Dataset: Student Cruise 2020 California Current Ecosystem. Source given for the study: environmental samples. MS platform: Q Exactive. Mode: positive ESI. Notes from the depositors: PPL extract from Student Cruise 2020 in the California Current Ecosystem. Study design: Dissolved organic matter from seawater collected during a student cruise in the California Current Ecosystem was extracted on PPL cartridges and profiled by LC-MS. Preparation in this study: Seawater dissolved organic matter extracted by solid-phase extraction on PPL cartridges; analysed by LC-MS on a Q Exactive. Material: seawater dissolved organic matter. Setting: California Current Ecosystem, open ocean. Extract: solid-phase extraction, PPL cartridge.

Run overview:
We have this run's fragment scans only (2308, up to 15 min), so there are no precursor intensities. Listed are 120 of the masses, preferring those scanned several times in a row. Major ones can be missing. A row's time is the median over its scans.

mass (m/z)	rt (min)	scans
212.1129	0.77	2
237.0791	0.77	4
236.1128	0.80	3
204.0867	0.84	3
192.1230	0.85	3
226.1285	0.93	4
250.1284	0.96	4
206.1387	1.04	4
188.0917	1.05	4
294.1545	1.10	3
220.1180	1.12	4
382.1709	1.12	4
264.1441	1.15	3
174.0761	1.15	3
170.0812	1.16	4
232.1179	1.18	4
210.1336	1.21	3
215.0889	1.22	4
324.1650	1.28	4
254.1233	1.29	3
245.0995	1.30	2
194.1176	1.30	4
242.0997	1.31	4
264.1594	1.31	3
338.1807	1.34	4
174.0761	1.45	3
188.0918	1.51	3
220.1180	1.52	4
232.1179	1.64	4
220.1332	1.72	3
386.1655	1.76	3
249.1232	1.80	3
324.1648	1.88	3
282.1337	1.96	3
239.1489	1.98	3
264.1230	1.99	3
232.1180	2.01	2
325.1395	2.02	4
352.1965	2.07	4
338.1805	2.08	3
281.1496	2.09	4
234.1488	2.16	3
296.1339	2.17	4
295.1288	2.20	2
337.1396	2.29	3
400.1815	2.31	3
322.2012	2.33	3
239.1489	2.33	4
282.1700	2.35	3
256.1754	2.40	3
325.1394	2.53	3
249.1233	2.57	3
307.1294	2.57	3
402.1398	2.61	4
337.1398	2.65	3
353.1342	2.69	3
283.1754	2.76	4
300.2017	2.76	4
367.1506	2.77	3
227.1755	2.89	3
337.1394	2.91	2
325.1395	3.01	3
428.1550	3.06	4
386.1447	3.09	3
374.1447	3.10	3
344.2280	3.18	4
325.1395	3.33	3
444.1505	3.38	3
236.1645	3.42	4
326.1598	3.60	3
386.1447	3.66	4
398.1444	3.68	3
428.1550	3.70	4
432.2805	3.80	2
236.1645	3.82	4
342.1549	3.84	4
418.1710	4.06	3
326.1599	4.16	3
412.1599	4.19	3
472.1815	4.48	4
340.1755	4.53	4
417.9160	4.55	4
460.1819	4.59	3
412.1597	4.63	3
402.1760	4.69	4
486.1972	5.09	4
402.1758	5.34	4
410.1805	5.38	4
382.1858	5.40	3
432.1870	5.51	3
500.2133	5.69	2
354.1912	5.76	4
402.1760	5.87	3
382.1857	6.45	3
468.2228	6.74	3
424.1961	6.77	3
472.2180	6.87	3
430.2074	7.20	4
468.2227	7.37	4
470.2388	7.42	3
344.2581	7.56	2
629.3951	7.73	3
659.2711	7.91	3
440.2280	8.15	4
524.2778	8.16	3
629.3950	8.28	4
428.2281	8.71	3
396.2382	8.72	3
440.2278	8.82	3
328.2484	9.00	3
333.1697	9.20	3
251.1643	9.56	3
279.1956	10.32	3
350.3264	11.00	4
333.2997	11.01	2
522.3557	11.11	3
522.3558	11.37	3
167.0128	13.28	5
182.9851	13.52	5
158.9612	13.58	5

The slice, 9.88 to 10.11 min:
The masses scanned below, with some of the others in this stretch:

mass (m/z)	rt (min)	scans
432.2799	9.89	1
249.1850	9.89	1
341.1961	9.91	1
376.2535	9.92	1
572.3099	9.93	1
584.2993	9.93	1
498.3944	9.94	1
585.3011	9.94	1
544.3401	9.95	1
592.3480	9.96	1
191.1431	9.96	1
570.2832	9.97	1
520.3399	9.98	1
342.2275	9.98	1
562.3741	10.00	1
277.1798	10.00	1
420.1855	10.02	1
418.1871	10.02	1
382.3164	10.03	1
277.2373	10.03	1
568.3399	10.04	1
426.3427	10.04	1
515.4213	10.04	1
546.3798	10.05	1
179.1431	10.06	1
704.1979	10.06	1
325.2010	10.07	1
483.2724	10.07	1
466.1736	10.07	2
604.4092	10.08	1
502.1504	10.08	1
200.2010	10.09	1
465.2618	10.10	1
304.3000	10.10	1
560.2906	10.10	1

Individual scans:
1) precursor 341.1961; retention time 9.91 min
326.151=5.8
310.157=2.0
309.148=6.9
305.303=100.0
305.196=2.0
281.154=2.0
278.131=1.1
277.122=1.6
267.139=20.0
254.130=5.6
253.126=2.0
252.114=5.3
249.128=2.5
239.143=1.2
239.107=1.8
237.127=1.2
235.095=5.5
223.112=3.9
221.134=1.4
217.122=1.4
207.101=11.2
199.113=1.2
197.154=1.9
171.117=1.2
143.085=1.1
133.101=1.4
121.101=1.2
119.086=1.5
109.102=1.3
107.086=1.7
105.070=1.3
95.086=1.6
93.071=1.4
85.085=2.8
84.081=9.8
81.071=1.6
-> Tentative composition C18H29O6+. This scan alone may not settle the call. Much of the strong signal is not assigned to this ion.

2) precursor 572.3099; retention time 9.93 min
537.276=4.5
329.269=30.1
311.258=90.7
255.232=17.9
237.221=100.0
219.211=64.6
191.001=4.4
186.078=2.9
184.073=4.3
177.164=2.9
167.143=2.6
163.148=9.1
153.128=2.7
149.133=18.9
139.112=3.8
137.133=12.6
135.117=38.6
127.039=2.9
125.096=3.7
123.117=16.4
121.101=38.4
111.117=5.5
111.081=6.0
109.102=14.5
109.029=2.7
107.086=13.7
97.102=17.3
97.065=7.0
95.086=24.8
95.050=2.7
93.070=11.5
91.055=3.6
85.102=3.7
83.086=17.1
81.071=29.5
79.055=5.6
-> Probably SQMG 16:1, C25H46O11S, as [M+NH4]+.
Annotated peaks: 537.276: C25H45O10S+ (H2O + NH3 lost); 329.269: C19H37O4+; 255.232: C16H31O2+; 237.221: C16H29O+; 219.211: C16H27+; 191.001: C6H7O5S+; 163.148: C12H19+; 149.133: C11H17+; 137.133: C10H17+; 135.117: C10H15+; 123.117: C9H15+; 121.101: C9H13+; 111.117: C8H15+; 111.081: C7H11O+; 109.102: C8H13+; 107.086: C8H11+; 97.102: C7H13+; 97.065: C6H9O+; 95.086: C7H11+; 93.070: C7H9+; 83.086: C6H11+; 81.071: C6H9+; 79.055: C6H7+

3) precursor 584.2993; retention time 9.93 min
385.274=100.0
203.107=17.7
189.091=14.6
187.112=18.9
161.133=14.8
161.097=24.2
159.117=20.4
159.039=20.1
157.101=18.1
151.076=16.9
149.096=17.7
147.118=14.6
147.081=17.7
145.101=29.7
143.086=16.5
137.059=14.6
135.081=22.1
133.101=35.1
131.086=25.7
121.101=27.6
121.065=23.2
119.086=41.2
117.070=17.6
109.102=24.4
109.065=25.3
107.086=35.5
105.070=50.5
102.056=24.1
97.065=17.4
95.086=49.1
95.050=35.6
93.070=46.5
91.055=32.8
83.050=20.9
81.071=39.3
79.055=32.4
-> Tentative composition C29H47NO9P+.
Annotated peaks: 385.274: C25H37O3+; 203.107: C13H15O2+; 189.091: C12H13O2+; 187.112: C13H15O+; 161.133: C12H17+; 161.097: C11H13O+; 159.117: C12H15+; 157.101: C12H13+; 151.076: C9H11O2+; 149.096: C10H13O+; 147.118: C11H15+; 147.081: C10H11O+; 145.101: C11H13+; 143.086: C11H11+; 137.059: C8H9O2+; 135.081: C9H11O+; 133.101: C10H13+; 131.086: C10H11+; 121.101: C9H13+; 121.065: C8H9O+; 119.086: C9H11+; 117.070: C9H9+; 109.102: C8H13+; 109.065: C7H9O+; 107.086: C8H11+; 105.070: C8H9+; 102.056: C4H8NO2+; 97.065: C6H9O+; 95.086: C7H11+; 95.050: C6H7O+; 93.070: C7H9+; 91.055: C7H7+; 83.050: C5H7O+; 81.071: C6H9+; 79.055: C6H7+

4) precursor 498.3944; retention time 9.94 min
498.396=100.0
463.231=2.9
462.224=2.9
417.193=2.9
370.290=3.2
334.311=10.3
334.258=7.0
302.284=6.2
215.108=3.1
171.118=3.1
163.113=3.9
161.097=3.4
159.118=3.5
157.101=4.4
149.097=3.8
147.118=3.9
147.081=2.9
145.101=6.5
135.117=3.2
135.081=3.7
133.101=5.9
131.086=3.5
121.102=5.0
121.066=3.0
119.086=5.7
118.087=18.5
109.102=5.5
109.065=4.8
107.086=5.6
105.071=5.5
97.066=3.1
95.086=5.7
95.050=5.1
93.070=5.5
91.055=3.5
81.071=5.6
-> Tentative composition C32H52NO3+. Another ion of the same compound would help confirm this.
Annotated peaks: 498.396: C32H52NO3+ precursor; 334.311: C22H40NO+; 215.108: C14H15O2+; 171.118: C13H15+; 163.113: C11H15O+; 161.097: C11H13O+; 159.118: C12H15+; 157.101: C12H13+; 149.097: C10H13O+; 147.118: C11H15+; 147.081: C10H11O+; 145.101: C11H13+; 135.117: C10H15+; 135.081: C9H11O+; 133.101: C10H13+; 131.086: C10H11+; 121.102: C9H13+; 121.066: C8H9O+; 119.086: C9H11+; 118.087: C5H12NO2+; 109.102: C8H13+; 109.065: C7H9O+; 107.086: C8H11+; 105.071: C8H9+; 97.066: C6H9O+; 95.086: C7H11+; 95.050: C6H7O+; 93.070: C7H9+; 91.055: C7H7+; 81.071: C6H9+

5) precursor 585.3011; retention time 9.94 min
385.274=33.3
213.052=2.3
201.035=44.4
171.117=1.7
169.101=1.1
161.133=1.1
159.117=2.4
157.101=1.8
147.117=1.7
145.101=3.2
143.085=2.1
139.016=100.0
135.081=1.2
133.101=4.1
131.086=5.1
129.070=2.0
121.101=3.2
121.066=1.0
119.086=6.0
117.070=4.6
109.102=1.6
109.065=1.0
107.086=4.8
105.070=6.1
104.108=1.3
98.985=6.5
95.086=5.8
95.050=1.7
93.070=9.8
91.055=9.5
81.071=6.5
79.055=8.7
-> Tentative composition C29H47NO9P+. The selected precursor is its M+1 isotope peak.

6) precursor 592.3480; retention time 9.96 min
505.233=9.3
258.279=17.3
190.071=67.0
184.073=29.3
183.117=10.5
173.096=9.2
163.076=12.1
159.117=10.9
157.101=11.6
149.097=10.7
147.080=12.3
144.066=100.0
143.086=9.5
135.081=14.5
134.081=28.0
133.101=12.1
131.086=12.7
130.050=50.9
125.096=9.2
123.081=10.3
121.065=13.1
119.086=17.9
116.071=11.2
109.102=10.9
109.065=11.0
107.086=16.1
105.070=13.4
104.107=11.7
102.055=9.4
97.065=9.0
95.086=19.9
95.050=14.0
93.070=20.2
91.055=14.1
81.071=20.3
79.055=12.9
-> Tentative composition C32H50NO9+.
Annotated peaks: 190.071: C7H12NO5+; 183.117: C14H15+; 173.096: C12H13O+; 163.076: C10H11O2+; 159.117: C12H15+; 157.101: C12H13+; 149.097: C10H13O+; 147.080: C10H11O+; 144.066: C6H10NO3+; 143.086: C11H11+; 135.081: C9H11O+; 134.081: C5H12NO3+; 133.101: C10H13+; 131.086: C10H11+; 130.050: C5H8NO3+; 125.096: C8H13O+; 123.081: C8H11O+; 121.065: C8H9O+; 119.086: C9H11+; 116.071: C5H10NO2+; 109.102: C8H13+; 109.065: C7H9O+; 107.086: C8H11+; 105.070: C8H9+; 104.107: C5H14NO+; 102.055: C4H8NO2+; 97.065: C6H9O+; 95.086: C7H11+; 95.050: C6H7O+; 93.070: C7H9+; 91.055: C7H7+; 81.071: C6H9+; 79.055: C6H7+

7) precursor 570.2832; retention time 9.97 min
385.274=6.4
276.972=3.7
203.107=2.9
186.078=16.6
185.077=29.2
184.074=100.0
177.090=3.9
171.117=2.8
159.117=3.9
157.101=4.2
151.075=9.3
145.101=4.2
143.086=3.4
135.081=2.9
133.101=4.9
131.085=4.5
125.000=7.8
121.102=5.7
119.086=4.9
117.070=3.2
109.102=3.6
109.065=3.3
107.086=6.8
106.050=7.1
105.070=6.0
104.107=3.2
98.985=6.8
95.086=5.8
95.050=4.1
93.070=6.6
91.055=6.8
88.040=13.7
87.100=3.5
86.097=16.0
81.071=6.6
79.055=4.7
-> Probably LPS 22:6, C28H44NO9P, as [M+H]+.
Annotated peaks: 385.274: C25H37O3+; 184.074: C5H15NO4P+; 157.101: C12H13+; 151.075: C9H11O2+; 145.101: C11H13+; 133.101: C10H13+; 131.085: C10H11+; 125.000: C2H6O4P+; 121.102: C9H13+; 119.086: C9H11+; 107.086: C8H11+; 106.050: C3H8NO3+; 105.070: C8H9+; 98.985: H4O4P+; 95.086: C7H11+; 95.050: C6H7O+; 93.070: C7H9+; 91.055: C7H7+; 88.040: C3H6NO2+; 86.097: C5H12N+; 81.071: C6H9+; 79.055: C6H7+

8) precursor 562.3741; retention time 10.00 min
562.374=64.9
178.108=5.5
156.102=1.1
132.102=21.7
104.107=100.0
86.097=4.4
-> Tentatively LDGCC 22:6, CCC=CCC=CCC=CCC=CCC=CCC=CCCC(=O)OCC(O)COC(OCC[N+](C)(C)C)C(=O)[O-] or a related isomer (C32H51NO7, [M+H]+).
Annotated peaks: 562.374: C32H52NO7+ precursor; 178.108: C7H16NO4+; 132.102: C6H14NO2+; 104.107: C5H14NO+; 86.097: C5H12N+

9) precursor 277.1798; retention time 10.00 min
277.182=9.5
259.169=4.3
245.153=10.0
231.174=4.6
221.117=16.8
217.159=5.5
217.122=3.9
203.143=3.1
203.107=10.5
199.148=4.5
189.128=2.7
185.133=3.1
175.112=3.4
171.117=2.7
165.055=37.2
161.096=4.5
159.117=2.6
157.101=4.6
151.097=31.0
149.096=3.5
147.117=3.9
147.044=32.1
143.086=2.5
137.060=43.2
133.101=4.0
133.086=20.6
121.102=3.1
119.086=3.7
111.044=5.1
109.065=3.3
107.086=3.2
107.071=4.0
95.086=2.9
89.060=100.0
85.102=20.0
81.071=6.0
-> Tentatively 3,5-Di-tert-butyl-4-hydroxycinnamic acid, (E)-, CC(C)(C)c1cc(C=CC(=O)O)cc(C(C)(C)C)c1O or a related isomer (C17H24O3, [M+H]+).
Annotated peaks: 277.182: C17H25O3+ precursor; 259.169: C17H23O2+ (H2O lost); 231.174: C16H23O+ (CH2O2 lost); 221.117: C13H17O3+ (C4H8 lost); 217.159: C15H21O+ (C2H4O2 lost); 203.107: C13H15O2+ (C4H10O lost); 199.148: C15H19+ (C2H6O3 lost); 165.055: C9H9O3+; 161.096: C11H13O+; 157.101: C12H13+; 147.044: C9H7O2+; 137.060: C8H9O2+; 111.044: C6H7O2+; 107.071: C4H11O3+; 85.102: C6H13+; 81.071: C6H9+
Possible structures for C17H24O3 [M+H]+ (probability): 3,5-Di-tert-butyl-4-hydroxycinnamic acid, (E)-, CC(C)(C)c1cc(C=CC(=O)O)cc(C(C)(C)C)c1O 17%; none of these 83%

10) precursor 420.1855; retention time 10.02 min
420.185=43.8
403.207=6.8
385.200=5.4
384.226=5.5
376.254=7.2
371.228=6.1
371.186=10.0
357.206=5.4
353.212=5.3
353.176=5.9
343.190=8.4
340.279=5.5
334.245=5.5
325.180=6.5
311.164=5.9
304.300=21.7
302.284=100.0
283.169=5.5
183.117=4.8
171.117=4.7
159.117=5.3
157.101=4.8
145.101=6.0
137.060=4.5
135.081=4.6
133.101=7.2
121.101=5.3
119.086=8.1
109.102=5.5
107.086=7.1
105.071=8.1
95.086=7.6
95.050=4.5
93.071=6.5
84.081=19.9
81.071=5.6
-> Small ions: 159.117 C12H15+, 145.101 C11H13+, 133.101 C10H13+, 121.101 C9H13+, 119.086 C9H11+, 109.102 C8H13+, 107.086 C8H11+, 105.071 C8H9+, 95.086 C7H11+, 93.071 C7H9+, 84.081 C5H10N+.

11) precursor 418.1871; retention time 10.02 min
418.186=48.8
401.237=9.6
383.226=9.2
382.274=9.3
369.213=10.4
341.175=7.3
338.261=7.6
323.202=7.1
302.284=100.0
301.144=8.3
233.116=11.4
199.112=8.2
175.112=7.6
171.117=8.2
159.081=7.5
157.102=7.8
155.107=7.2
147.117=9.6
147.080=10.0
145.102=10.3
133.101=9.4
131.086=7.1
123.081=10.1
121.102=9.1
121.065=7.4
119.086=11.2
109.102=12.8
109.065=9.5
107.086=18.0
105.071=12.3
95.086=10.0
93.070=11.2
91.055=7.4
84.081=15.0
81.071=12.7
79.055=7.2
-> Small ions: 171.117 C13H15+, 159.081 C11H11O+, 157.102 C12H13+, 155.107 C9H15O2+, 147.117 C11H15+, 147.080 C10H11O+, 145.102 C11H13+, 133.101 C10H13+, 131.086 C10H11+, 123.081 C8H11O+, 121.102 C9H13+, 121.065 C8H9O+, 119.086 C9H11+, 109.102 C8H13+, 109.065 C7H9O+, 107.086 C8H11+, 105.071 C8H9+, 95.086 C7H11+, 93.070 C7H9+, 91.055 C7H7+, 84.081 C5H10N+, 81.071 C6H9+, 79.055 C6H7+.

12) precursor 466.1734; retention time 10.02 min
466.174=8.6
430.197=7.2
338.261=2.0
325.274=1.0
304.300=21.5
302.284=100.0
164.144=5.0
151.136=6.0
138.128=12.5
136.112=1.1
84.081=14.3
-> Small ions: 164.144 C11H18N+, 138.128 C9H16N+, 84.081 C5H10N+.

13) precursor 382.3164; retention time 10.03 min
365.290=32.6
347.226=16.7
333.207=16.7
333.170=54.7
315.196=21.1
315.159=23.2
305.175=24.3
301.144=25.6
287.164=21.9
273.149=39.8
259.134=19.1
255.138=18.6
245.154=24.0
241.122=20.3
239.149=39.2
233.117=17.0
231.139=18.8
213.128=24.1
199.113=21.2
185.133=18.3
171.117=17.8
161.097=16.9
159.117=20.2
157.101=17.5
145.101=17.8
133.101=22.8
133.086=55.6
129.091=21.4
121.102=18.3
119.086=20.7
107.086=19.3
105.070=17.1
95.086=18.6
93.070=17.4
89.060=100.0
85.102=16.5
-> Ion C19H44NO6+, likely [M+NH4]+ of C19H40O6; structure open.
Annotated peaks: 239.149: C10H23O6+; 185.133: C14H17+; 171.117: C13H15+; 161.097: C11H13O+; 159.117: C12H15+; 157.101: C12H13+; 145.101: C11H13+; 133.101: C10H13+; 133.086: C6H13O3+; 129.091: C7H13O2+; 121.102: C9H13+; 119.086: C9H11+; 107.086: C8H11+; 105.070: C8H9+; 95.086: C7H11+; 93.070: C7H9+; 89.060: C4H9O2+; 85.102: C6H13+
Possible structures for C19H40O6 [M+NH4]+ (probability): 3,6,9,12,15-Pentaoxatetracosan-1-ol, CCCCCCCCCOCCOCCOCCOCCOCCO 18%; none of these 82%

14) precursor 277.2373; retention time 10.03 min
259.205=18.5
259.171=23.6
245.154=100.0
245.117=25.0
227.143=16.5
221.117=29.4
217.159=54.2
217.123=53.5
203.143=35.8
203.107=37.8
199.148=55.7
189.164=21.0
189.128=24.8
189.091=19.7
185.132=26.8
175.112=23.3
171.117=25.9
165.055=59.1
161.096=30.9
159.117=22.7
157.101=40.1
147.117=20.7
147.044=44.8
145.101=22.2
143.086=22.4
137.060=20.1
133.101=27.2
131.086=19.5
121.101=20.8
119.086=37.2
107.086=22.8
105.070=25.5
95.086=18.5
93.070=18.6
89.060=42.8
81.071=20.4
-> Composition C15H33O4+; not identified further. This scan alone may not settle the call. Much of the strong signal is not assigned to this ion.

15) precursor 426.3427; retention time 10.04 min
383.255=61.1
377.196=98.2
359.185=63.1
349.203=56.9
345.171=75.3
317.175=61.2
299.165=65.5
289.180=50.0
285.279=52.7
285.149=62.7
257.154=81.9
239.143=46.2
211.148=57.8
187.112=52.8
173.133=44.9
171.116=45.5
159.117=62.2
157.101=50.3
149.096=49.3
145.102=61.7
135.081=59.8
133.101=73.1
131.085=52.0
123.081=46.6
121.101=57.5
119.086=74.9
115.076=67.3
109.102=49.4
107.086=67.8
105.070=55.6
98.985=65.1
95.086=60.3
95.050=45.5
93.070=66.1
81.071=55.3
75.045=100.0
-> Ion C21H48NO7+, likely [M+NH4]+ of C21H44O7; structure open. Likely class: Organooxygen compounds. This scan alone may not settle the call.
Annotated peaks: 285.279: C18H37O2+; 211.148: C16H19+; 187.112: C13H15O+; 173.133: C13H17+; 171.116: C13H15+; 159.117: C12H15+; 157.101: C12H13+; 149.096: C10H13O+; 145.102: C11H13+; 135.081: C9H11O+; 133.101: C10H13+; 131.085: C10H11+; 123.081: C8H11O+; 121.101: C9H13+; 119.086: C9H11+; 115.076: C6H11O2+; 109.102: C8H13+; 107.086: C8H11+; 105.070: C8H9+; 95.086: C7H11+; 95.050: C6H7O+; 93.070: C7H9+; 81.071: C6H9+; 75.045: C3H7O2+
Possible structures for C21H44O7 [M+NH4]+ (probability): CCCCCCCCCOCCOCCOCCOCCOCCOCCO 18%; none of these 82%

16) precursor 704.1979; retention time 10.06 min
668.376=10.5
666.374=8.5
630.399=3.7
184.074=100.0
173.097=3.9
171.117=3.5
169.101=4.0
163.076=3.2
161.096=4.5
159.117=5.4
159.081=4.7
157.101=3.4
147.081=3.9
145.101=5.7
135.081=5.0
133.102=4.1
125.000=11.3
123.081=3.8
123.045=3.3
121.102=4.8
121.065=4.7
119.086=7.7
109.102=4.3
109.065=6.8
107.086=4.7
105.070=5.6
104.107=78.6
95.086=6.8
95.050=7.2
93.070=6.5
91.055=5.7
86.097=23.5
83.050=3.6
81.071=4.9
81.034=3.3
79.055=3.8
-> Tentative formulas, best first: C36H34NO14+ 0.51. Assuming C36H34NO14+: assigned product ions: 161.096 C11H13O+, 159.117 C12H15+, 159.081 C11H11O+, 145.101 C11H13+, 135.081 C9H11O+, 133.102 C10H13+, 121.102 C9H13+, 121.065 C8H9O+, 119.086 C9H11+, 109.102 C8H13+, 109.065 C7H9O+, 107.086 C8H11+, 105.070 C8H9+, 104.107 C5H14NO+, 95.086 C7H11+, 95.050 C6H7O+, 93.070 C7H9+, 91.055 C7H7+, 86.097 C5H12N+, 81.071 C6H9+.

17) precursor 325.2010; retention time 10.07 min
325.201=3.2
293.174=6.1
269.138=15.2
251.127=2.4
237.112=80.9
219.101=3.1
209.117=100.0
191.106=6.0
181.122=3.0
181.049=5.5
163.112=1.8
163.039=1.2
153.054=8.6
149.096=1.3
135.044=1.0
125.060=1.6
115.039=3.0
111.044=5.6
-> Ion C18H29O5+, likely [M+H]+ of C18H28O5; structure open.
Annotated peaks: 325.201: C18H29O5+ precursor; 209.117: C12H17O3+; 191.106: C12H15O2+; 181.049: C9H9O4+; 153.054: C8H9O3+; 111.044: C6H7O2+

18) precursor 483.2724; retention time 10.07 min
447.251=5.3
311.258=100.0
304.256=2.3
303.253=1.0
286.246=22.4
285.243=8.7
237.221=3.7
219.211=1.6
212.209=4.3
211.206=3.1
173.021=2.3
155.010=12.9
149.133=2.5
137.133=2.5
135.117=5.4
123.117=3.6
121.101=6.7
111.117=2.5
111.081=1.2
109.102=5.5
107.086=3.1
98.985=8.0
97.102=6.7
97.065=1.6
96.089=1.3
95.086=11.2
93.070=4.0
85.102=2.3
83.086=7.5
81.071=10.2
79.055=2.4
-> Composition C22H44O9P+; not identified further.

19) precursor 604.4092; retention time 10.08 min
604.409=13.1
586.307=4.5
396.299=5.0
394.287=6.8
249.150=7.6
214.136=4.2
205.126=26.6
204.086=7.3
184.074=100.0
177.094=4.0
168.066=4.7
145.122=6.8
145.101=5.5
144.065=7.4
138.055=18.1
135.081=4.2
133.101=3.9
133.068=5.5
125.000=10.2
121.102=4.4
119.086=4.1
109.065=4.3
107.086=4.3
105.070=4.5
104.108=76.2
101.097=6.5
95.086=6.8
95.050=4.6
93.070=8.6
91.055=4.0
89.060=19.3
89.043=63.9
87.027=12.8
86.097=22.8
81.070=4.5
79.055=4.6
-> Small ions: 145.101 C11H13+, 138.055 C7H8NO2+, 104.108 C5H14NO+, 101.097 C6H13O+, 95.086 C7H11+, 93.070 C7H9+, 89.060 C4H9O2+, 86.097 C5H12N+.

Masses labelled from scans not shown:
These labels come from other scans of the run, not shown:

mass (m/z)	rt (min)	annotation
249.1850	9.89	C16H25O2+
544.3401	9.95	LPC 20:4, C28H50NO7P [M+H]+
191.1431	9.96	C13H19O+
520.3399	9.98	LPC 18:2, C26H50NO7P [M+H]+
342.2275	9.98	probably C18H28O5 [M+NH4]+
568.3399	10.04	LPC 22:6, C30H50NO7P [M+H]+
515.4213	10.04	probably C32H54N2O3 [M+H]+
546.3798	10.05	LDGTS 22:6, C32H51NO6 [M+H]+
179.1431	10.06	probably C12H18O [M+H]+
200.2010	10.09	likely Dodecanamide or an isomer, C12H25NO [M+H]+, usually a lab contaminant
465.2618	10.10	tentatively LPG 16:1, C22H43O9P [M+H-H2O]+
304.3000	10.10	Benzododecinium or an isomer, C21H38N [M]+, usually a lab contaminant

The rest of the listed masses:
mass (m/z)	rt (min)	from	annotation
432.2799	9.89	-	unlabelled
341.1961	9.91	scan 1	tentatively C18H29O6+ (the spectrum may be mixed)
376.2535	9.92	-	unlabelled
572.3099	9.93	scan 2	likely SQMG 16:1, C25H46O11S [M+NH4]+
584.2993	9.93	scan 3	tentatively C29H47NO9P+
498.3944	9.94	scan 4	tentatively C32H52NO3+
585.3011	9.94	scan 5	perhaps an isotope peak of C29H47NO9P+
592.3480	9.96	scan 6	tentatively C32H50NO9+
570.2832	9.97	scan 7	likely LPS 22:6, C28H44NO9P [M+H]+
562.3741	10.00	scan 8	tentatively LDGCC 22:6 or an isomer, C32H51NO7 [M+H]+
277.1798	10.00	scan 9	tentatively 3,5-Di-tert-butyl-4-hydroxycinnamic acid, (E)- or an isomer, C17H24O3 [M+H]+, usually a lab contaminant
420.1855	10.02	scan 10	unlabelled
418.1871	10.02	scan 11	unlabelled
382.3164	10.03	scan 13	probably C19H40O6 [M+NH4]+
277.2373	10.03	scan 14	probably C15H33O4+ (the spectrum may be mixed)
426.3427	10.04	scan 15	probably C21H44O7 [M+NH4]+
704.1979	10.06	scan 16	unlabelled
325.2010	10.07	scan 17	probably C18H28O5 [M+H]+
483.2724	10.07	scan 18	probably C22H44O9P+
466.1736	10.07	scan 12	unlabelled
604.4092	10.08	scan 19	unlabelled
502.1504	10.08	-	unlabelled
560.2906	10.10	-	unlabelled